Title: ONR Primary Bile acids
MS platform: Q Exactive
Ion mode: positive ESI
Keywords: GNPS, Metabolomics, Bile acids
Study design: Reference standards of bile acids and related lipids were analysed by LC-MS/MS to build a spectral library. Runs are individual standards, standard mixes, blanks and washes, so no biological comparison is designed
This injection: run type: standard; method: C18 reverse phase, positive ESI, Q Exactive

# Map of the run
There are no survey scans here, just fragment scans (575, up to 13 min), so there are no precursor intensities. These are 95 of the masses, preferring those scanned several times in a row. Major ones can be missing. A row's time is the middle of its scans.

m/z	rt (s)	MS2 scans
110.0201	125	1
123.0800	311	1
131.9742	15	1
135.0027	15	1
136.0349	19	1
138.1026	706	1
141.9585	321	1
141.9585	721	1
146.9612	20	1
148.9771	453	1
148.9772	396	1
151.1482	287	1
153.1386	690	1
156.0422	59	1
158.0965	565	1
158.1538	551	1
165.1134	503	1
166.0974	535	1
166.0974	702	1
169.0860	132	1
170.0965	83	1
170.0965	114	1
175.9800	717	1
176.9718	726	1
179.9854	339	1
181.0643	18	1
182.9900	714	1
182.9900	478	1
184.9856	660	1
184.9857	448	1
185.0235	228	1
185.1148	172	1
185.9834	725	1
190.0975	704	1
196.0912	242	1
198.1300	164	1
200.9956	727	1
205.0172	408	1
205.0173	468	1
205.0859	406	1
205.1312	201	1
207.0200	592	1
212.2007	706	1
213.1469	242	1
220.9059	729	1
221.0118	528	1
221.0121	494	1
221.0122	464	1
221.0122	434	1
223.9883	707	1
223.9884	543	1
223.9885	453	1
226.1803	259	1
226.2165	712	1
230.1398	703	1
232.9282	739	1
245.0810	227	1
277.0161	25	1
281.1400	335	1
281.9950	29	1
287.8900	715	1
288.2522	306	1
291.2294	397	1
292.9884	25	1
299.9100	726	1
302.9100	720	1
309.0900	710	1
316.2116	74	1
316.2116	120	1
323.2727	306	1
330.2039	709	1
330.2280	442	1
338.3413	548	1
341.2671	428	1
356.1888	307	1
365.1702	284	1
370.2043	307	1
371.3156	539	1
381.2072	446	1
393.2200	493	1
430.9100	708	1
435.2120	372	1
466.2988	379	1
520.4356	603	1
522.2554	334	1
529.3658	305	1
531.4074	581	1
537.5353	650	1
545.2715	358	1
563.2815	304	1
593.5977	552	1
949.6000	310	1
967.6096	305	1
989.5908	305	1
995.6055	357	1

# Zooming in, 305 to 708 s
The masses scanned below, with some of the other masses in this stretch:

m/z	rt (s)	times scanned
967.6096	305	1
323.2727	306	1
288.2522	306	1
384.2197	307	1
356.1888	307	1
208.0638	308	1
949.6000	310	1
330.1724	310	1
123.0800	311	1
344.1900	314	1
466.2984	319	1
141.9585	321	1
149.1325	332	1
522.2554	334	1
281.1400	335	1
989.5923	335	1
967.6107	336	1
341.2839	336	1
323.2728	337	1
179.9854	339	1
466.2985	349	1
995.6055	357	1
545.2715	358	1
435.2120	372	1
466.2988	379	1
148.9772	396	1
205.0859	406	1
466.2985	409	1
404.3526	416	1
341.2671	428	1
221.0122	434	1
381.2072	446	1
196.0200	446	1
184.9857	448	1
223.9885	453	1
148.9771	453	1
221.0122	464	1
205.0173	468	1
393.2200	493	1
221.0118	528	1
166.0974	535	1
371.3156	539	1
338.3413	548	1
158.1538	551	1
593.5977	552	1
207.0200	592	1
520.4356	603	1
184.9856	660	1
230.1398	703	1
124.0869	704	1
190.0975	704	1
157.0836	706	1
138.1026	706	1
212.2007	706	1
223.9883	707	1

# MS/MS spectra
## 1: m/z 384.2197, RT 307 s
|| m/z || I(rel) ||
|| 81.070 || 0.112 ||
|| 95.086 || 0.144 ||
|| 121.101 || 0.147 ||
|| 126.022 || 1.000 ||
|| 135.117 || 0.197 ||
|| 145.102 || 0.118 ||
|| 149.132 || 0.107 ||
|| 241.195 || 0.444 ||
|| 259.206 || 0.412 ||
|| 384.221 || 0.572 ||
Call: Tentatively the lipid FA 18:4 amide of taurine (C20H33NO4S, [M+H]+).
Assigned peaks:
  81.070 C6H9+
  95.086 C7H11+
  121.101 C9H13+
  126.022 C2H8NO3S+
  135.117 C10H15+
  145.102 C11H13+
  149.132 C11H17+
  241.195 C18H25+
  259.206 C18H27O+
  384.221 precursor

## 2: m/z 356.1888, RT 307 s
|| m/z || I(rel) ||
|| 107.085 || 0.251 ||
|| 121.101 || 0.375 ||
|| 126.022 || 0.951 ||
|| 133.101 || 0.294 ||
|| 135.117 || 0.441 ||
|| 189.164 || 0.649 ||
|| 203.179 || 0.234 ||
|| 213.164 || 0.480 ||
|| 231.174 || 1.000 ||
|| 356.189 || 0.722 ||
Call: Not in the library, but it fragments like FA 20:4 amide of taurine offset by -56.0626 = -C4H8. Likely C18H29NO4S, observed as [M+H]+. Suggests C4H8 fewer (shorter chain). Treat the relationship as a lead only.
Assigned peaks:
  107.085 C8H11+
  121.101 C9H13+
  126.022 C2H8NO3S+
  133.101 C10H13+
  135.117 C10H15+
  189.164 C14H21+
  203.179 C15H23+
  213.164 C16H21+
  231.174 C16H23O+
  356.189 precursor

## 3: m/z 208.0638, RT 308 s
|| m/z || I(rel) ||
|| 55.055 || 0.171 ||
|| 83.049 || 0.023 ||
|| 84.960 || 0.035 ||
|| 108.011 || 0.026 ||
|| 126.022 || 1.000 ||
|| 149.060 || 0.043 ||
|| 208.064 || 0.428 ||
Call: Composition C7H14NO4S+; not identified further.
Assigned peaks:
  55.055 C4H7+
  126.022 C2H8NO3S+
  208.064 precursor
Candidates, with the chance of each:
  C=CCCC(=O)NCCS(=O)(=O)O as [M+H]+ (in silico), p=0.08
  2-(4-hydroxypentanoylamino)ethanesulfonic acid, CC(O)CCC(=O)NCCS(=O)(=O)O as [M+H-H2O]+, p=0.04
  none of these, p=0.88

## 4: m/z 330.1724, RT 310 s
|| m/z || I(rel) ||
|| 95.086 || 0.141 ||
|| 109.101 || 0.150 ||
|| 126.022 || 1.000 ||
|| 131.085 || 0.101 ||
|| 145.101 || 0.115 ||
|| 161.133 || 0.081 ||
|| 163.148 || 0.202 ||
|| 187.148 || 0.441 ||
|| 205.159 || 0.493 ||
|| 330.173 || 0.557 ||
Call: Tentatively the lipid FA 14:3 amide of taurine (C16H27NO4S, [M+H]+).
Assigned peaks:
  95.086 C7H11+
  109.101 C8H13+
  126.022 C2H8NO3S+
  131.085 C10H11+
  145.101 C11H13+
  161.133 C12H17+
  163.148 C12H19+
  187.148 C14H19+
  205.159 C14H21O+
  330.173 precursor

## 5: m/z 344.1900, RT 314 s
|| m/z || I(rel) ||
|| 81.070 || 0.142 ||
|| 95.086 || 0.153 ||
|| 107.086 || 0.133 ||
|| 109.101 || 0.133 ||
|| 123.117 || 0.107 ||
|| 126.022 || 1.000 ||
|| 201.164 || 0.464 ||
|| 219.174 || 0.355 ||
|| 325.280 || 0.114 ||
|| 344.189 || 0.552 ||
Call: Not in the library, but it fragments like FA 18:3 amide of taurine offset by -42.0470 = -C3H6. That gives C17H29NO4S ([M+H]+). The link is tentative.
Assigned peaks:
  81.070 C6H9+
  95.086 C7H11+
  107.086 C8H11+
  109.101 C8H13+
  123.117 C9H15+
  126.022 C2H8NO3S+
  201.164 C15H21+
  219.174 C15H23O+
  344.189 precursor

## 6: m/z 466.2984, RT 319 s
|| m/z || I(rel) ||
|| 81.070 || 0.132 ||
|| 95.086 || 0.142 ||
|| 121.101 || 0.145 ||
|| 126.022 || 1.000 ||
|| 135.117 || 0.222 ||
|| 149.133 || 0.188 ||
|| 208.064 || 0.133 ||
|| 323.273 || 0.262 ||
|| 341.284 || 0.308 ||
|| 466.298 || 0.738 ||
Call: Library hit: Taurolithocholic acid; C26H45NO5S; [M+H-H2O]+; CC(CCC(=O)NCCS(=O)(=O)O)C1CCC2C3CCC4CC(O)CCC4(C)C3CCC12C.
Assigned peaks:
  81.070 C6H9+
  95.086 C7H11+
  121.101 C9H13+
  126.022 C2H8NO3S+
  135.117 C10H15+
  149.133 C11H17+
  208.064 C7H14NO4S+ from *C(C)CCC(=O)NCCS(=O)(=O)O
  323.273 C24H35+
  341.284 C24H37O+
  466.298 precursor

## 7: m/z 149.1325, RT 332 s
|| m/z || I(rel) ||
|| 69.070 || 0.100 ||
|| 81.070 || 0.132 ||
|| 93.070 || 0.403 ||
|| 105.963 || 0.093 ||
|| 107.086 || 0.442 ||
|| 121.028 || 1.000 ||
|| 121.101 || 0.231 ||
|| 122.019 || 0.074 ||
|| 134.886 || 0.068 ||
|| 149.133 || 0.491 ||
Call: Composition C11H17+; not identified further.
Assigned peaks:
  69.070 C5H9+
  81.070 C6H9+
  93.070 C7H9+
  107.086 C8H11+
  121.101 C9H13+
  149.133 precursor
Candidates for C11H18O [M+H-H2O]+, with the chance of each:
  2-(4-methylcyclohex-3-en-1-yl)but-3-en-2-ol, C=CC(C)(O)C1CC=C(C)CC1, p=0.16
  3-[(1S)-4-methylcyclohex-3-en-1-yl]but-2-en-1-ol, CC1=CCC(C(C)=CCO)CC1, p=0.07
  C=CC(C)=CCCC(C)(O)C=C (in silico), p=0.07
  2,4-Undecadienal, CCCCCCC=CC=CC=O, p=0.06
  none of these, p=0.64

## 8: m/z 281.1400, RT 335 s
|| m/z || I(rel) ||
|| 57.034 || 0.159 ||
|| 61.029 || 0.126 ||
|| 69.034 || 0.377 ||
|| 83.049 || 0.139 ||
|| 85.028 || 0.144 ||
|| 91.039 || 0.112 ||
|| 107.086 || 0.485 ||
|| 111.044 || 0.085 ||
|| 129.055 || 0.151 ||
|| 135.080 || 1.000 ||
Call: Formula candidates: C16H17N4O+ 0.25. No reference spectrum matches.

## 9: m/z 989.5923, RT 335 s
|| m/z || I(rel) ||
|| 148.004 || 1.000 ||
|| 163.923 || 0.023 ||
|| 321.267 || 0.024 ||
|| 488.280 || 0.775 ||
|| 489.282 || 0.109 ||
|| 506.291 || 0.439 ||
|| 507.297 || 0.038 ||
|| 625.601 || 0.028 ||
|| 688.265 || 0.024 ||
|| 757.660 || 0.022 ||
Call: Composition C52H90N2NaO10S2+; not identified further.
Candidates for C26H45NO5S [2M+Na]+, with the chance of each:
  Taurolithocholic acid, CC(CCC(=O)NCCS(=O)(=O)O)C1CCC2C3CCC4CC(O)CCC4(C)C3CCC12C, p=0.23
  CC(CCC(=O)NCCS(=O)(=O)O)C1CCC2C3C(O)CC4CCCCC4(C)C3CCC12C, p=0.03
  none of these, p=0.74

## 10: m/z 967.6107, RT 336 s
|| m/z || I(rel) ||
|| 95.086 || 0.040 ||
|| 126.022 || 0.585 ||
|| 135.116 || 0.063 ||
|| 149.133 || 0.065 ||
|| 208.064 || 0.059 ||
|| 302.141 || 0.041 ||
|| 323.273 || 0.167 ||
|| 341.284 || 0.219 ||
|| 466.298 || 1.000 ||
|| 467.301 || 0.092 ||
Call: Composition C52H91N2O10S2+; not identified further.
Assigned peaks:
  95.086 C7H11+
  126.022 C2H8NO3S+
  135.116 C10H15+
  149.133 C11H17+
  208.064 C7H14NO4S+
  323.273 C24H35+
  341.284 C24H37O+
  466.298 C26H44NO4S+

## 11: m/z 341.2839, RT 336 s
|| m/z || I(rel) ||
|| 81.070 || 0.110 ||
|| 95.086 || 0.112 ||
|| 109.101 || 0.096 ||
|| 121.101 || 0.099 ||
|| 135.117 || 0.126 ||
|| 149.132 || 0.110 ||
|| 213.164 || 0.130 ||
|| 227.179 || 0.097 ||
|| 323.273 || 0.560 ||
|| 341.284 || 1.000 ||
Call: Composition C24H37O+; not identified further. Likely class: Steroids and steroid derivatives.
Assigned peaks:
  81.070 C6H9+
  95.086 C7H11+
  109.101 C8H13+
  121.101 C9H13+
  135.117 C10H15+
  149.132 C11H17+
  213.164 C16H21+
  227.179 C17H23+
  323.273 C24H35+
  341.284 precursor

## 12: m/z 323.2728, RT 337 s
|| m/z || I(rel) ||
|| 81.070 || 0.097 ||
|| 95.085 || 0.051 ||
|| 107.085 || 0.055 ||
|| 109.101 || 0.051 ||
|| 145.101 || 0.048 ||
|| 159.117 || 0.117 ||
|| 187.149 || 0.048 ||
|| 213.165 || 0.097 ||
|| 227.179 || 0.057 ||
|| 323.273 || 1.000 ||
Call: Composition C24H35+; not identified further.
Assigned peaks:
  81.070 C6H9+
  95.085 C7H11+
  107.085 C8H11+
  109.101 C8H13+
  145.101 C11H13+
  159.117 C12H15+
  187.149 C14H19+
  213.165 C16H21+
  227.179 C17H23+
  323.273 precursor

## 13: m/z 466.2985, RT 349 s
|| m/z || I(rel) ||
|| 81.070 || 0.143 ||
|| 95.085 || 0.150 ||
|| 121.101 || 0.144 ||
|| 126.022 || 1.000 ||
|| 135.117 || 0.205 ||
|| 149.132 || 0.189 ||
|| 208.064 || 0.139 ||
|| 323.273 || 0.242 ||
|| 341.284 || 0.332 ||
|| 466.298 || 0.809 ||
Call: Neutral formula C26H45NO5S ([M+H-H2O]+); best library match Taurolithocholic acid, SMILES CC(CCC(=O)NCCS(=O)(=O)O)C1CCC2C3CCC4CC(O)CCC4(C)C3CCC12C.
Assigned peaks:
  81.070 C6H9+
  95.085 C7H11+
  121.101 C9H13+
  126.022 C2H8NO3S+
  135.117 C10H15+
  149.132 C11H17+
  208.064 C7H14NO4S+ from *C(C)CCC(=O)NCCS(=O)(=O)O
  323.273 C24H35+
  341.284 C24H37O+
  466.298 precursor

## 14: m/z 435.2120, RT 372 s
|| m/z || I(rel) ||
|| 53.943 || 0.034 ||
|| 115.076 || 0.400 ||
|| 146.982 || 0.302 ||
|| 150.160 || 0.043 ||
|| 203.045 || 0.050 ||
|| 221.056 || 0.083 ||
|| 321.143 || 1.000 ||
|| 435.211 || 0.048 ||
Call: Ion C18H37NaO8P+, likely [M+Na]+ of C18H37O8P; structure open.

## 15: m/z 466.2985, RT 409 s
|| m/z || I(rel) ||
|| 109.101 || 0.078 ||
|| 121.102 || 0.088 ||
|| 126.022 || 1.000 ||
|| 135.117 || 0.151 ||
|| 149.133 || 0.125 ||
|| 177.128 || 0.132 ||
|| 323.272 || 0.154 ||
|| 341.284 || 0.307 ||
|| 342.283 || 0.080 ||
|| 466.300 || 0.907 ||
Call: Composition C26H44NO4S+; not identified further. Likely class: Steroids and steroid derivatives.
Assigned peaks:
  109.101 C8H13+
  121.102 C9H13+
  126.022 C2H8NO3S+
  135.117 C10H15+
  149.133 C11H17+
  177.128 C12H17O+
  341.284 C24H37O+
  342.283 C20H40NOS+
  466.300 precursor

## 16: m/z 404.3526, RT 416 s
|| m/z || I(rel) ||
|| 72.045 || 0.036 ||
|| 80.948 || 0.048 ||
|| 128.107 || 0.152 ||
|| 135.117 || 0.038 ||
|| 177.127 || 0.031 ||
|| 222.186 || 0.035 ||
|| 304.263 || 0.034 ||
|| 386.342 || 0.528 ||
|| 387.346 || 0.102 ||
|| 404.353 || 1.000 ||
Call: Ion C26H46NO2+, likely [M+H]+ of C26H45NO2; structure open.
Assigned peaks:
  72.045 C3H6NO+
  128.107 C7H14NO+
  135.117 C10H15+
  177.127 C12H17O+
  222.186 C14H24NO+
  304.263 C20H34NO+
  386.342 C26H44NO+
  404.353 precursor
Candidates for C26H45NO2 [M+H]+, with the chance of each:
  CC(O)(C1CCCCN1)C1CCC2C3CCC4CC(O)CCC4(C)C3CCC21C, p=0.34
  CC(O)(C1CCCNC1)C1CCC2C3CCC4CC(O)CCC4(C)C3CCC21C, p=0.05
  CC(CCC(=O)N(C)C)C1CCC2C3CCC4CC(O)CCC4(C)C3CCC12C, p=0.05
  CCCCCC(O)C=CC1C(O)CC2CC(=CCCCCN3CCCCC3)CC21, p=0.03
  none of these, p=0.53

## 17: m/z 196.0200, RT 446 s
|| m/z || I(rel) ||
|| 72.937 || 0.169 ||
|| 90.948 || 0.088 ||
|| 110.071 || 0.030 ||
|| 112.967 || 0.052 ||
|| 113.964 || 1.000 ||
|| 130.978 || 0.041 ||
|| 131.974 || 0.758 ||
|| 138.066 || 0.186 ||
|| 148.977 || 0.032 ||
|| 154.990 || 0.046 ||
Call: Likely inorganic or metal-containing ion.

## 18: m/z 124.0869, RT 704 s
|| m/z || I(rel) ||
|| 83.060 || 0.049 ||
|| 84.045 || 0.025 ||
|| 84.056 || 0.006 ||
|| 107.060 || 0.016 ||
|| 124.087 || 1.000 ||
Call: Composition C6H10N3+; not identified further.
Assigned peaks:
  83.060 C4H7N2+
  84.056 C3H6N3+
  107.060 C6H7N2+
  124.087 precursor

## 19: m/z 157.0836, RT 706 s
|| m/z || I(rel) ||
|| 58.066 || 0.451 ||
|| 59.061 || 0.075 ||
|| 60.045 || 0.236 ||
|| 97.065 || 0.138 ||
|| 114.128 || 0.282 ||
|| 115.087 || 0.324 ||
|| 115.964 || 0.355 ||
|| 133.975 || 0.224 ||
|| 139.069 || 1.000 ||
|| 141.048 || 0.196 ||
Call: No confident formula. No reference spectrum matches.

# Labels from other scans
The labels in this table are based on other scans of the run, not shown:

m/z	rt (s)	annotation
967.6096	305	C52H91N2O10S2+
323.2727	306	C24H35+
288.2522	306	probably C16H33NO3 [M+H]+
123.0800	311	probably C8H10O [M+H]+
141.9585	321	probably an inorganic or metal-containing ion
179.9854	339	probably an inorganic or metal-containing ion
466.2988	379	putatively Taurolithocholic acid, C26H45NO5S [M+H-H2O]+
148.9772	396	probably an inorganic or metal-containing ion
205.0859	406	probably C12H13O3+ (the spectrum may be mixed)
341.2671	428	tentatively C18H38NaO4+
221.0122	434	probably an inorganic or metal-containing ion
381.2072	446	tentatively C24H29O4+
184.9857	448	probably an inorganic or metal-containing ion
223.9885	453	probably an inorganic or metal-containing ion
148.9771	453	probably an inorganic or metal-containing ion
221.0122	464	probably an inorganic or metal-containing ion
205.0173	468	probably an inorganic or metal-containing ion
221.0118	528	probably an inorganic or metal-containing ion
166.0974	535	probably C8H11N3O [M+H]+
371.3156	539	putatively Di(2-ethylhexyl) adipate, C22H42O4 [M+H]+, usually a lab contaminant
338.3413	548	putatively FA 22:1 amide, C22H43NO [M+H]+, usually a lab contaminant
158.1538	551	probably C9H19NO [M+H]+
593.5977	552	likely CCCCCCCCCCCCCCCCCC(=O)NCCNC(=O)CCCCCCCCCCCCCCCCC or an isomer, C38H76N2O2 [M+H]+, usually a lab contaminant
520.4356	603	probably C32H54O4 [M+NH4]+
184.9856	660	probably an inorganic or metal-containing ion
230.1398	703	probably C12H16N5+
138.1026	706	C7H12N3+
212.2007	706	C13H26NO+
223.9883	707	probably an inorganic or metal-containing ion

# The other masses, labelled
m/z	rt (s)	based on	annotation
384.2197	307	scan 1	tentatively FA 18:4 amide of taurine, C20H33NO4S [M+H]+
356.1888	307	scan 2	probably C18H29NO4S [M+H]+
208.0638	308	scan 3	C7H14NO4S+
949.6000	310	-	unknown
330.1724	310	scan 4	tentatively FA 14:3 amide of taurine, C16H27NO4S [M+H]+
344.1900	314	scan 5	probably C17H29NO4S [M+H]+
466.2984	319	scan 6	putatively Taurolithocholic acid, C26H45NO5S [M+H-H2O]+
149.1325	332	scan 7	C11H17+
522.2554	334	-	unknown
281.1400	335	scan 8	unknown
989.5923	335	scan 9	C52H90N2NaO10S2+
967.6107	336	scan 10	C52H91N2O10S2+
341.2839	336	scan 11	C24H37O+
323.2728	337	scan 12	C24H35+
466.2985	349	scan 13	putatively Taurolithocholic acid, C26H45NO5S [M+H-H2O]+
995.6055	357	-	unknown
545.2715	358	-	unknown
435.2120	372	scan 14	probably C18H37O8P [M+Na]+
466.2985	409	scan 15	C26H44NO4S+
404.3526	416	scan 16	probably C26H45NO2 [M+H]+
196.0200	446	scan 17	probably an inorganic or metal-containing ion
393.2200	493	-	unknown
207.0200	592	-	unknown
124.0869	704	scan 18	C6H10N3+
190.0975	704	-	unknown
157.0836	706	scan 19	unknown